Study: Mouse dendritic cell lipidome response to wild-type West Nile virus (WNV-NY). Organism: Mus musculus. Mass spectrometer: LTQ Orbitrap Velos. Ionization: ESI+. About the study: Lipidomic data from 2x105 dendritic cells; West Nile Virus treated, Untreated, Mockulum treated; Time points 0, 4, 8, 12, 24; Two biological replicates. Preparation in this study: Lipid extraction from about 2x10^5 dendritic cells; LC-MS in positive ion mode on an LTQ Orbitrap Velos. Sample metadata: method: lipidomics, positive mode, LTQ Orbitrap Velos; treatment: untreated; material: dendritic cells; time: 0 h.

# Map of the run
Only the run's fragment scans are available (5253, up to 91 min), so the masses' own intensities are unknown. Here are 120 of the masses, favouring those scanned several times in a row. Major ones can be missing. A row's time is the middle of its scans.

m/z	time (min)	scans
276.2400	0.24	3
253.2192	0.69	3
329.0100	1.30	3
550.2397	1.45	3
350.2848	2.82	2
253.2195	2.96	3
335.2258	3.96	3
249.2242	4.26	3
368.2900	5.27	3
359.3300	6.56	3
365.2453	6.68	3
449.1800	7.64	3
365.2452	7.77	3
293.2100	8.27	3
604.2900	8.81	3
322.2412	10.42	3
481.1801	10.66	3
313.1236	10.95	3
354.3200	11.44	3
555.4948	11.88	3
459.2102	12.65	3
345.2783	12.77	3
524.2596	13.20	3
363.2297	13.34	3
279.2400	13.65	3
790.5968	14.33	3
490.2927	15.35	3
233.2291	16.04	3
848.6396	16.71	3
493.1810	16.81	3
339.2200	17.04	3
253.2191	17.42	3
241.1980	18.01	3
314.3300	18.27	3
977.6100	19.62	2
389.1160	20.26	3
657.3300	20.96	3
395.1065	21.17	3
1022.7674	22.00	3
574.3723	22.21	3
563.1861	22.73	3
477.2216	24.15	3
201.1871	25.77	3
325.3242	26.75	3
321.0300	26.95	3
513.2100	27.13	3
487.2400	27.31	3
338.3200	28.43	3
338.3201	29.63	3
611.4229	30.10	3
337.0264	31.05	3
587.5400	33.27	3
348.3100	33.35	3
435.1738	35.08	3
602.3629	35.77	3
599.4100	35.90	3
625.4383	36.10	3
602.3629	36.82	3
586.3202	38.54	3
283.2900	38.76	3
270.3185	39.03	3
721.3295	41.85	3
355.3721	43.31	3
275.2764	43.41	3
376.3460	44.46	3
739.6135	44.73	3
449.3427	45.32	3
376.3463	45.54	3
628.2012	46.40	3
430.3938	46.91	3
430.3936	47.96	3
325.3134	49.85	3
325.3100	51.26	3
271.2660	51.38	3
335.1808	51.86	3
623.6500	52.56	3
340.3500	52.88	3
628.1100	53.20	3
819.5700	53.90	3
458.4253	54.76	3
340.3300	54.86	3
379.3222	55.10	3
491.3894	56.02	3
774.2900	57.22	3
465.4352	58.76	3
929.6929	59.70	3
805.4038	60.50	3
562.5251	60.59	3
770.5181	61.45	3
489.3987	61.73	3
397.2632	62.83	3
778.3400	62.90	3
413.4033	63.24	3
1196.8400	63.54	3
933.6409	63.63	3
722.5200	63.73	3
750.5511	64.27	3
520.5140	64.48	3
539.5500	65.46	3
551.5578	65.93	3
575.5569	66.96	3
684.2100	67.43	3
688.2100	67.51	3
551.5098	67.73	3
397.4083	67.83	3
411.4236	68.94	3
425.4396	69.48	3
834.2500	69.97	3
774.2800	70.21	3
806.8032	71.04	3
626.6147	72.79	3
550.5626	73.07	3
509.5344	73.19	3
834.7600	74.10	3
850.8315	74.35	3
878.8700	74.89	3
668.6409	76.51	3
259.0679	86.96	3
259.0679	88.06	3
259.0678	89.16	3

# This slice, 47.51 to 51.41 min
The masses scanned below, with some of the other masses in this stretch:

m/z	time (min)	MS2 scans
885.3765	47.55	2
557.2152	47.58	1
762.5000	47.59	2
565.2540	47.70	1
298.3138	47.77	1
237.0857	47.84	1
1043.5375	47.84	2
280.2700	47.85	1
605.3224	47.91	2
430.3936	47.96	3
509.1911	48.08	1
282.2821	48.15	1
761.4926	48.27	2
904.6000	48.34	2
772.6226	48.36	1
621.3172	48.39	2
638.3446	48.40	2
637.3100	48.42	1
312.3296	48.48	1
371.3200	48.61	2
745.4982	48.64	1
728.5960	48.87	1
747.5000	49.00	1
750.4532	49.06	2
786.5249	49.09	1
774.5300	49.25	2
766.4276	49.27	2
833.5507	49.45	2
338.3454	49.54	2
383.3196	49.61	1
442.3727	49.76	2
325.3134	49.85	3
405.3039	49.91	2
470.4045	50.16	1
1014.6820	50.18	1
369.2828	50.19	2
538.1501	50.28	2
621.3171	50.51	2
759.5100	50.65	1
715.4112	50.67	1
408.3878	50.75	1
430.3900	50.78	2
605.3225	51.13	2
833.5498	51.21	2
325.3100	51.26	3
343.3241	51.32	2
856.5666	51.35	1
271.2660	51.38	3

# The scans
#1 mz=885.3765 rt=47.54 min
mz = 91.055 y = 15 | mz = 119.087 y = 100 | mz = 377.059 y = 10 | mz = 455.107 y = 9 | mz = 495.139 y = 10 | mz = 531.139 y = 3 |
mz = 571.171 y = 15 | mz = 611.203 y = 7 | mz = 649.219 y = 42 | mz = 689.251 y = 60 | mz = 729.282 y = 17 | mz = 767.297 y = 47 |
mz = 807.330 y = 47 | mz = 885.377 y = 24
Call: Ion C53H59O8P2+, likely [M+H]+ of C53H58O8P2; structure open.
Candidates for C53H58O8P2 [M+H]+, with the chance of each:
0.41 CC(C)(c1ccccc1)c1ccc(OP2(=O)OCC3(CO2)COP(=O)(Oc2ccc(C(C)(C)c4ccccc4)cc2C(C)(C)c2ccccc2)OC3)c(C(C)(C)c2ccccc2)c1
0.59 other
Fragment ions:
885.377: precursor
807.330: C47H53O8P2+ loss of C6H6
729.282: C41H47O8P2+
119.087: C9H11+
91.055: C7H7+

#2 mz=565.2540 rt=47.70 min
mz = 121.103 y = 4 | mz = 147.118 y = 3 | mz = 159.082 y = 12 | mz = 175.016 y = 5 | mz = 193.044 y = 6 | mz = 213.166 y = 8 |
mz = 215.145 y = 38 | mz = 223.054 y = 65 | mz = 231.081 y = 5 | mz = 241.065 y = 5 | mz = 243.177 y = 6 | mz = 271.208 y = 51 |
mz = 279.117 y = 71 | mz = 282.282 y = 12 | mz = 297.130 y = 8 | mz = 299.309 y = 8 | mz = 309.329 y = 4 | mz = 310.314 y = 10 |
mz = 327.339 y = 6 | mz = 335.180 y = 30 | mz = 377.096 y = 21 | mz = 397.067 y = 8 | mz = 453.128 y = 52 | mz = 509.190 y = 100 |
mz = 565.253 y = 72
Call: Best ion formula, uncertain: C29H43O7P2+.
Fragment ions:
565.253: precursor
509.190: C25H35O7P2+ loss of C4H8
453.128: C21H27O7P2+
397.067: C17H19O7P2+
377.096: C15H23O7P2+
271.208: C19H27O+
243.177: C17H23O+
241.065: C11H14O4P+
223.054: C11H12O3P+
215.145: C15H19O+
213.166: C16H21+
175.016: C6H8O4P+
159.082: C11H11O+
121.103: C9H13+

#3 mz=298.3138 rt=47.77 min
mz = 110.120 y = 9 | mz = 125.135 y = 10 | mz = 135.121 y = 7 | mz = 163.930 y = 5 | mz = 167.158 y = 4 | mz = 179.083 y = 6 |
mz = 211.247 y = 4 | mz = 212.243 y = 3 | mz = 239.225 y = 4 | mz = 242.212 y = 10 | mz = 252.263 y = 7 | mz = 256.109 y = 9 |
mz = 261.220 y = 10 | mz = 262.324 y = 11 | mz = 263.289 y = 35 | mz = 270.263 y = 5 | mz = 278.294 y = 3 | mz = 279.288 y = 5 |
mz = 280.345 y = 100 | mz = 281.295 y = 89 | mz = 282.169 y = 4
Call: Best ion formula, uncertain: C19H40NO+.

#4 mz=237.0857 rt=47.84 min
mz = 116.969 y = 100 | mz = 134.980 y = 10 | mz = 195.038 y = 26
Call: Probably not a sample metabolite as such: calcium adduct ion, CaC8H21O3S+.

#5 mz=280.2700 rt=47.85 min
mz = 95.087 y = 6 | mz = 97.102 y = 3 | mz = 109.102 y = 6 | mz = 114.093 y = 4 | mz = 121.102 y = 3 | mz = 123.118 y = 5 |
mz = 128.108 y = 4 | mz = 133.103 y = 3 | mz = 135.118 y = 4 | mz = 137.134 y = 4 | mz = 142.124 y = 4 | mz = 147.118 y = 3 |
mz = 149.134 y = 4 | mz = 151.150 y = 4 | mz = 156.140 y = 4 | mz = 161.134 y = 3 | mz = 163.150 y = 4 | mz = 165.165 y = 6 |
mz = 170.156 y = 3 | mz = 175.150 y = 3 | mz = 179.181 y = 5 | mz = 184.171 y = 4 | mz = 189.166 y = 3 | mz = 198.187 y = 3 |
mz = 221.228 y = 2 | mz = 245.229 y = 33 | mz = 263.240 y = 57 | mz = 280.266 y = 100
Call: No annotation.

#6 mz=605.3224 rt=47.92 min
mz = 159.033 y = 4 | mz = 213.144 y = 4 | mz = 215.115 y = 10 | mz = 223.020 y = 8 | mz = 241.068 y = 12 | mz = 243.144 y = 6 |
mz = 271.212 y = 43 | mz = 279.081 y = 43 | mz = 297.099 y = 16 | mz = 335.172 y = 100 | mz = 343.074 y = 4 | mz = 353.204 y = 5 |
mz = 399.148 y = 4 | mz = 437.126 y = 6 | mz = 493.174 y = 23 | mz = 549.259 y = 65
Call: [M+H]+ of C33H50O6P2, probably Bis (2,4-di-tert-butylphenyl) pentaerythritol diphosphite, CC(C)(C)c1ccc(OP2OCC3(CO2)COP(Oc2ccc(C(C)(C)C)cc2C(C)(C)C)OC3)c(C(C)(C)C)c1. Likely class: Benzene and substituted derivatives. A better scan would help confirm this.
Candidates for C33H50O6P2 [M+H]+, with the chance of each:
0.73 Bis (2,4-di-tert-butylphenyl) pentaerythritol diphosphite, CC(C)(C)c1ccc(OP2OCC3(CO2)COP(Oc2ccc(C(C)(C)C)cc2C(C)(C)C)OC3)c(C(C)(C)C)c1
0.27 other
Fragment ions:
549.259: C29H43O6P2+ loss of C4H8

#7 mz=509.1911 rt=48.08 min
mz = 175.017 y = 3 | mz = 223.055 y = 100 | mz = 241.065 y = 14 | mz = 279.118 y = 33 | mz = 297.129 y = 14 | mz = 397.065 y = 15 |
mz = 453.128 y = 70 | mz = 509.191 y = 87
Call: Reads as metal adduct ion.

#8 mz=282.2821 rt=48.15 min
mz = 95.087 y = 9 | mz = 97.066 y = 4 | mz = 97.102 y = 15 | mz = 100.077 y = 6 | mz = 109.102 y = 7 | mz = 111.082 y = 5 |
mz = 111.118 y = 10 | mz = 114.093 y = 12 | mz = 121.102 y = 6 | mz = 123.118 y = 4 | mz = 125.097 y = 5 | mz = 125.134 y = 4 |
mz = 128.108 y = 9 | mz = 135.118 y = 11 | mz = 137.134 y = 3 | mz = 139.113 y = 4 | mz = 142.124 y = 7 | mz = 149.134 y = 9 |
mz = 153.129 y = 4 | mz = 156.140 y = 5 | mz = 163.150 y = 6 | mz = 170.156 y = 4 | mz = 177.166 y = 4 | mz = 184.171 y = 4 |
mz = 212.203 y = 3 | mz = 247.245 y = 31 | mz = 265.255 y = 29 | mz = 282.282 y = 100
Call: Tentatively the lipid FA 18:1 amide (C18H35NO, [M+H]+).
Fragment ions:
282.282: precursor
265.255: C18H33O+ loss of NH3
247.245: C18H31+ loss of H2O + NH3
212.203: C13H26NO+ loss of C5H10
184.171: C11H22NO+ loss of C7H14
170.156: C10H20NO+
156.140: C9H18NO+
153.129: C10H17O+
149.134: C11H17+
142.124: C8H16NO+
139.113: C9H15O+
137.134: C10H17+
135.118: C10H15+
128.108: C7H14NO+
125.134: C9H17+
125.097: C8H13O+
123.118: C9H15+
121.102: C9H13+
114.093: C6H12NO+
111.118: C8H15+
111.082: C7H11O+
109.102: C8H13+
100.077: C5H10NO+
97.102: C7H13+
97.066: C6H9O+
95.087: C7H11+

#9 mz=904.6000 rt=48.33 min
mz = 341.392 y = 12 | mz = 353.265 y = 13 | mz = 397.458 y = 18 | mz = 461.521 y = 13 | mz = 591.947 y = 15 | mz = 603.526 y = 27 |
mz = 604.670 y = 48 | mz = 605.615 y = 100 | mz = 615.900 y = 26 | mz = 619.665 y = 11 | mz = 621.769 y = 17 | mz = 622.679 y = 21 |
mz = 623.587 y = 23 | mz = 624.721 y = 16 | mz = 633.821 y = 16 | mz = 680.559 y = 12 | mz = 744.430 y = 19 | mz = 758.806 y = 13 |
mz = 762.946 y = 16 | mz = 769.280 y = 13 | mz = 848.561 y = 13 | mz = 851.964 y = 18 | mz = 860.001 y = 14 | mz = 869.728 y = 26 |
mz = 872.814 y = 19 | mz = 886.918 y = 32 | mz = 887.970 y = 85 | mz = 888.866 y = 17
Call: Best ion formula, uncertain: C47H87NO13P+. Some main peaks are unassigned, so the spectrum may be mixed.

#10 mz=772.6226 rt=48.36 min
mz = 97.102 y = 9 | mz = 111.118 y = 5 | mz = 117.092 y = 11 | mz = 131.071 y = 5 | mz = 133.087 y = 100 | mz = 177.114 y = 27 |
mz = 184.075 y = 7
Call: [M+NH4]+ of C40H82O12; a weak lead is CCCCCCCCCCCCCCCCCCOCCOCCOCCOCCOCCOCCOCCOCCOCCOCCOCCO or something close to it. Likely class: Organooxygen compounds.
Candidates for C40H82O12 [M+NH4]+, with the chance of each:
0.36 CCCCCCCCCCCCCCCCCCOCCOCCOCCOCCOCCOCCOCCOCCOCCOCCOCCO
0.64 other
Fragment ions:
177.114: C8H17O4+
133.087: C6H13O3+
131.071: C6H11O3+
117.092: C6H13O2+
111.118: C8H15+
97.102: C7H13+

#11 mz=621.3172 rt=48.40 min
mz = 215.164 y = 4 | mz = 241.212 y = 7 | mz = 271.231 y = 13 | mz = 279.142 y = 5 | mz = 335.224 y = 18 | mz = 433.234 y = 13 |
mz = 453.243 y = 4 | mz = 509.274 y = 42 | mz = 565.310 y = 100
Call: Ion formula C33H51O7P2+; adduct and structure open. A better scan would help confirm this.

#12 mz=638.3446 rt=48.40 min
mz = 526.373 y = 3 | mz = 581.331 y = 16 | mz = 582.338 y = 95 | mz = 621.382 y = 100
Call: Best ion formula, uncertain: C33H54NO7P2+. This ion alone may not settle the call. Some main peaks are unassigned, so the spectrum may be mixed.

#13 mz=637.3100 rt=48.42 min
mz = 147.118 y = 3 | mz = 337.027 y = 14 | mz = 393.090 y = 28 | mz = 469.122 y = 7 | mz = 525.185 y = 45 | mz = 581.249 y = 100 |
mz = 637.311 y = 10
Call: Formula candidates: C27H50NaO15+ 0.30. Precursor loses C4H8 to 581.249.

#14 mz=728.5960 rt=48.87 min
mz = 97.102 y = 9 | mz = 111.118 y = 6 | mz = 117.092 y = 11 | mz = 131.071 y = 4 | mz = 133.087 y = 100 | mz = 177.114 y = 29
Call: [M+NH4]+ of C38H78O11; a weak lead is CCCCCCCCCCCCCCCCCCOCCOCCOCCOCCOCCOCCOCCOCCOCCOCCO or something close to it. Likely class: Organooxygen compounds.
Candidates for C38H78O11 [M+NH4]+, with the chance of each:
0.37 CCCCCCCCCCCCCCCCCCOCCOCCOCCOCCOCCOCCOCCOCCOCCOCCO
0.63 other
Fragment ions:
117.092: C6H13O2+
111.118: C8H15+
97.102: C7H13+

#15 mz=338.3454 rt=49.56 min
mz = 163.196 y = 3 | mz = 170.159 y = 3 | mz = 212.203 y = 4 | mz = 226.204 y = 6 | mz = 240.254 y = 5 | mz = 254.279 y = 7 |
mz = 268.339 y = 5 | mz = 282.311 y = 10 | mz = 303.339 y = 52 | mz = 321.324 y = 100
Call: Ion formula C22H44NO+; adduct and structure open. A better scan would help confirm this. Some main peaks are unassigned, so the spectrum may be mixed.

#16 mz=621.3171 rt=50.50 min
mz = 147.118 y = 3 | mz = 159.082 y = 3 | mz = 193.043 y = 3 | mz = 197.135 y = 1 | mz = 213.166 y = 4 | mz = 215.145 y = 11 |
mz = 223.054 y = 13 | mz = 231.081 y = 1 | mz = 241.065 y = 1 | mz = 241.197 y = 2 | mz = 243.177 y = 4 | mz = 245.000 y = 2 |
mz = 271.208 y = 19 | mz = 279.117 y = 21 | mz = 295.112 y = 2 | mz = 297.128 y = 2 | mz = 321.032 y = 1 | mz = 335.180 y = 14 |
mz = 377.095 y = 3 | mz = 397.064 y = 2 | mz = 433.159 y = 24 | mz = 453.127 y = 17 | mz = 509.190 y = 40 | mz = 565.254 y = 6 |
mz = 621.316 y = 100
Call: Ion C33H51O7P2+, likely [M+H]+ of C33H50O7P2; structure open. Likely class: Benzene and substituted derivatives.
Fragment ions:
621.316: precursor
565.254: C29H43O7P2+ loss of C4H8
509.190: C25H35O7P2+
453.127: C21H27O7P2+
433.159: C19H31O7P2+
397.064: C17H19O7P2+
377.095: C15H23O7P2+
297.128: C15H22O4P+
271.208: C19H27O+
243.177: C17H23O+
241.197: C18H25+
223.054: C11H12O3P+
215.145: C15H19O+
213.166: C16H21+
159.082: C11H11O+
147.118: C11H15+

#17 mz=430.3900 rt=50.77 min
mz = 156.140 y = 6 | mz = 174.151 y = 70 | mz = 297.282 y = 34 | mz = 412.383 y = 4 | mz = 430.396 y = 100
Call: Ion C25H52NO4+, likely [M+H]+ of C25H51NO4; structure open. Likely class: Fatty Acyls.
Candidates for C25H51NO4 [M+H]+, with the chance of each:
0.17 CCCCCCCCCCCCCCCC(=O)OC(C)CN(CC(C)O)CC(C)O (in silico)
0.83 other
Fragment ions:
430.396: precursor
412.383: C25H50NO3+ loss of H2O
297.282: C19H37O2+
174.151: C9H20NO2+
156.140: C9H18NO+

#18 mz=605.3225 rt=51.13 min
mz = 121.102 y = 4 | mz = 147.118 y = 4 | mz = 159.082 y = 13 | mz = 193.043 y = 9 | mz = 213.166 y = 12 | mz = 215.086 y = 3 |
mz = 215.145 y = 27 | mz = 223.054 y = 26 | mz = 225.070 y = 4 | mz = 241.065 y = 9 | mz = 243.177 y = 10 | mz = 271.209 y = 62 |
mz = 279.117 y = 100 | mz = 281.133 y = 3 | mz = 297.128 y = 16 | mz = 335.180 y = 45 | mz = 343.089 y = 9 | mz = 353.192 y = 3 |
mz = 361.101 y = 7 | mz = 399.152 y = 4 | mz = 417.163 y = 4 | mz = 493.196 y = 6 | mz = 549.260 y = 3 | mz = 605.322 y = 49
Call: Bis (2,4-di-tert-butylphenyl) pentaerythritol diphosphite, CC(C)(C)c1ccc(OP2OCC3(CO2)COP(Oc2ccc(C(C)(C)C)cc2C(C)(C)C)OC3)c(C(C)(C)C)c1 or a close isomer (C33H50O6P2, [M+H]+). Likely class: Benzene and substituted derivatives.
Candidates for C33H50O6P2 [M+H]+, with the chance of each:
0.41 Bis (2,4-di-tert-butylphenyl) pentaerythritol diphosphite, CC(C)(C)c1ccc(OP2OCC3(CO2)COP(Oc2ccc(C(C)(C)C)cc2C(C)(C)C)OC3)c(C(C)(C)C)c1
0.59 other
Fragment ions:
605.322: precursor
493.196: C25H35O6P2+
417.163: C19H31O6P2+
399.152: C19H29O5P2+
361.101: C15H23O6P2+
343.089: C15H21O5P2+
271.209: C19H27O+
243.177: C17H23O+
225.070: C11H14O3P+
223.054: C11H12O3P+
215.145: C15H19O+
213.166: C16H21+
159.082: C11H11O+
147.118: C11H15+

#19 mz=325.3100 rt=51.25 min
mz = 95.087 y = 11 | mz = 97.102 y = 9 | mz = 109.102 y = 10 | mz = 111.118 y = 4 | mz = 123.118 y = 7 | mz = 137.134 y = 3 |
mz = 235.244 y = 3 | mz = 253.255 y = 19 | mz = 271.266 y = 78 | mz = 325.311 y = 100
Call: Ion formula C21H41O2+; adduct and structure open.
Candidates, with the chance of each:
0.18 cyclobutyl heptadecanoate, CCCCCCCCCCCCCCCCC(=O)OC1CCC1 as [M+H]+
0.03 CCCCCCCCCCCCCCCCC(=O)OC(C)C(C)O as [M+H-H2O]+
0.79 other
Fragment ions:
325.311: precursor
271.266: C17H35O2+ loss of C4H6
253.255: C17H33O+ loss of C4H8O
123.118: C9H15+
111.118: C8H15+
109.102: C8H13+
97.102: C7H13+
95.087: C7H11+

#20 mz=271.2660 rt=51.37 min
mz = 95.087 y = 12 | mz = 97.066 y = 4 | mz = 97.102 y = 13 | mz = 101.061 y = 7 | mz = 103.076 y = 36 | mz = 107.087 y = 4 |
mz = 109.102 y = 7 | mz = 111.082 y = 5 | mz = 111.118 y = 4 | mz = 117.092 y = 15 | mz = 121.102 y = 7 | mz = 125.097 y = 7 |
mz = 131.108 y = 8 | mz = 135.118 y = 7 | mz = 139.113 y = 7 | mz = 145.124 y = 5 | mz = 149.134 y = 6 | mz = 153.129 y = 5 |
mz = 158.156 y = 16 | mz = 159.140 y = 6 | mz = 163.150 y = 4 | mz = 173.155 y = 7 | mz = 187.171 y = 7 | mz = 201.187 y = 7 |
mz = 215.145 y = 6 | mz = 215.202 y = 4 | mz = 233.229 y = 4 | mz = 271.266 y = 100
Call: Ion C17H35O2+, likely [M+H]+ of C17H34O2; structure open.
Fragment ions:
271.266: precursor
215.202: C13H27O2+ loss of C4H8
201.187: C12H25O2+ loss of C5H10
187.171: C11H23O2+ loss of C6H12
173.155: C10H21O2+ loss of C7H14
159.140: C9H19O2+
149.134: C11H17+
145.124: C8H17O2+
139.113: C9H15O+
135.118: C10H15+
131.108: C7H15O2+
125.097: C8H13O+
121.102: C9H13+
117.092: C6H13O2+
111.118: C8H15+
111.082: C7H11O+
109.102: C8H13+
107.087: C8H11+
103.076: C5H11O2+
101.061: C5H9O2+
97.102: C7H13+
97.066: C6H9O+
95.087: C7H11+

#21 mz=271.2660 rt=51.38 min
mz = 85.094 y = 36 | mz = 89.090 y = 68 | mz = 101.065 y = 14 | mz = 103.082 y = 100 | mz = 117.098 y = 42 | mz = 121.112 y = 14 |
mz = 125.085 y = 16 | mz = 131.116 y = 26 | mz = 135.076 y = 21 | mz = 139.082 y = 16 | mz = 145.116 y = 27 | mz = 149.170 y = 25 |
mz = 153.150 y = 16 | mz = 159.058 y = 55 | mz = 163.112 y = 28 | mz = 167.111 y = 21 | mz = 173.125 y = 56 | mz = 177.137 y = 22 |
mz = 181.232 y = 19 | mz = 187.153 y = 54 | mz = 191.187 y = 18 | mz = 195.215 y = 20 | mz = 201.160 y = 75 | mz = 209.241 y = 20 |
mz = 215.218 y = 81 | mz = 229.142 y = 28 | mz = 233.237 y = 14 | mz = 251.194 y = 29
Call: Best ion formula, uncertain: C17H35O2+. Some main peaks are unassigned, so the spectrum may be mixed.

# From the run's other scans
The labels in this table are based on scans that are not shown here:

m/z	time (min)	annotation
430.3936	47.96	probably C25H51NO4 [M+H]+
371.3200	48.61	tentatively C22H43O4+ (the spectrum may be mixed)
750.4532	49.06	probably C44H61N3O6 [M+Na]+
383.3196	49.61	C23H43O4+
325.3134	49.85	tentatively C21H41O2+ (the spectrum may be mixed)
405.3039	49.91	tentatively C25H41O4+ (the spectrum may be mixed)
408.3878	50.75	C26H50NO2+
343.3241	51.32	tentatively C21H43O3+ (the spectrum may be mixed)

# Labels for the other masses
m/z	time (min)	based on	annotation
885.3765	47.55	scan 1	probably C53H58O8P2 [M+H]+
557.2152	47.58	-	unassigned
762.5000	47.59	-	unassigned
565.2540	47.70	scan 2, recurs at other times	tentatively C29H43O7P2+ (perhaps background, or a peak's tail)
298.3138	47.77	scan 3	tentatively C19H40NO+
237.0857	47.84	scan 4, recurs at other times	probably a calcium adduct ion (perhaps background, or a peak's tail)
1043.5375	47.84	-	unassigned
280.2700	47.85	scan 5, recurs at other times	unassigned (perhaps background, or a peak's tail)
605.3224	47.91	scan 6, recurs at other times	likely Bis (2,4-di-tert-butylphenyl) pentaerythritol diphosphite, C33H50O6P2 [M+H]+, usually a lab contaminant (perhaps background, or a peak's tail)
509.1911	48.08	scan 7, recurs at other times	probably a metal adduct ion (perhaps background, or a peak's tail)
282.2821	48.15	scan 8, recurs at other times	tentatively FA 18:1 amide, C18H35NO [M+H]+, usually a lab contaminant (perhaps background, or a peak's tail)
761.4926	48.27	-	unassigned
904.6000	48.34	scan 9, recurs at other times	tentatively C47H87NO13P+ (the spectrum may be mixed) (perhaps background, or a peak's tail)
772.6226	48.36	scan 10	tentatively CCCCCCCCCCCCCCCCCCOCCOCCOCCOCCOCCOCCOCCOCCOCCOCCOCCO or an isomer, C40H82O12 [M+NH4]+, usually a lab contaminant
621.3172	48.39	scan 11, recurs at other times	probably C33H51O7P2+ (perhaps background, or a peak's tail)
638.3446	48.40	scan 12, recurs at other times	tentatively C33H54NO7P2+ (the spectrum may be mixed) (perhaps background, or a peak's tail)
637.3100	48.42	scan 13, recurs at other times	unassigned (perhaps background, or a peak's tail)
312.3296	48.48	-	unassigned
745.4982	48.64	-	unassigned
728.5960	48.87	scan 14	tentatively CCCCCCCCCCCCCCCCCCOCCOCCOCCOCCOCCOCCOCCOCCOCCOCCO or an isomer, C38H78O11 [M+NH4]+, usually a lab contaminant
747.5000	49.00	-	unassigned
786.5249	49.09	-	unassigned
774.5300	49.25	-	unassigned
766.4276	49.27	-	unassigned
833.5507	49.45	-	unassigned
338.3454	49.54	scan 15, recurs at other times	probably C22H44NO+ (the spectrum may be mixed) (perhaps background, or a peak's tail)
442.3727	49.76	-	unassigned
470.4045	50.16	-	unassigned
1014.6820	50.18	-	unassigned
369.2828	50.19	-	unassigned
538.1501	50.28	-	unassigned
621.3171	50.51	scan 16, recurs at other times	probably C33H50O7P2 [M+H]+ (perhaps background, or a peak's tail)
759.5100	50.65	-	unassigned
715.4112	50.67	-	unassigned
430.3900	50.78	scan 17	probably C25H51NO4 [M+H]+
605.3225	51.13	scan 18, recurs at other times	Bis (2,4-di-tert-butylphenyl) pentaerythritol diphosphite or an isomer, C33H50O6P2 [M+H]+, usually a lab contaminant (perhaps background, or a peak's tail)
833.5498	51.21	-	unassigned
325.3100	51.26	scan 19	C21H41O2+
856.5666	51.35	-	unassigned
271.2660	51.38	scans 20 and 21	probably C17H34O2 [M+H]+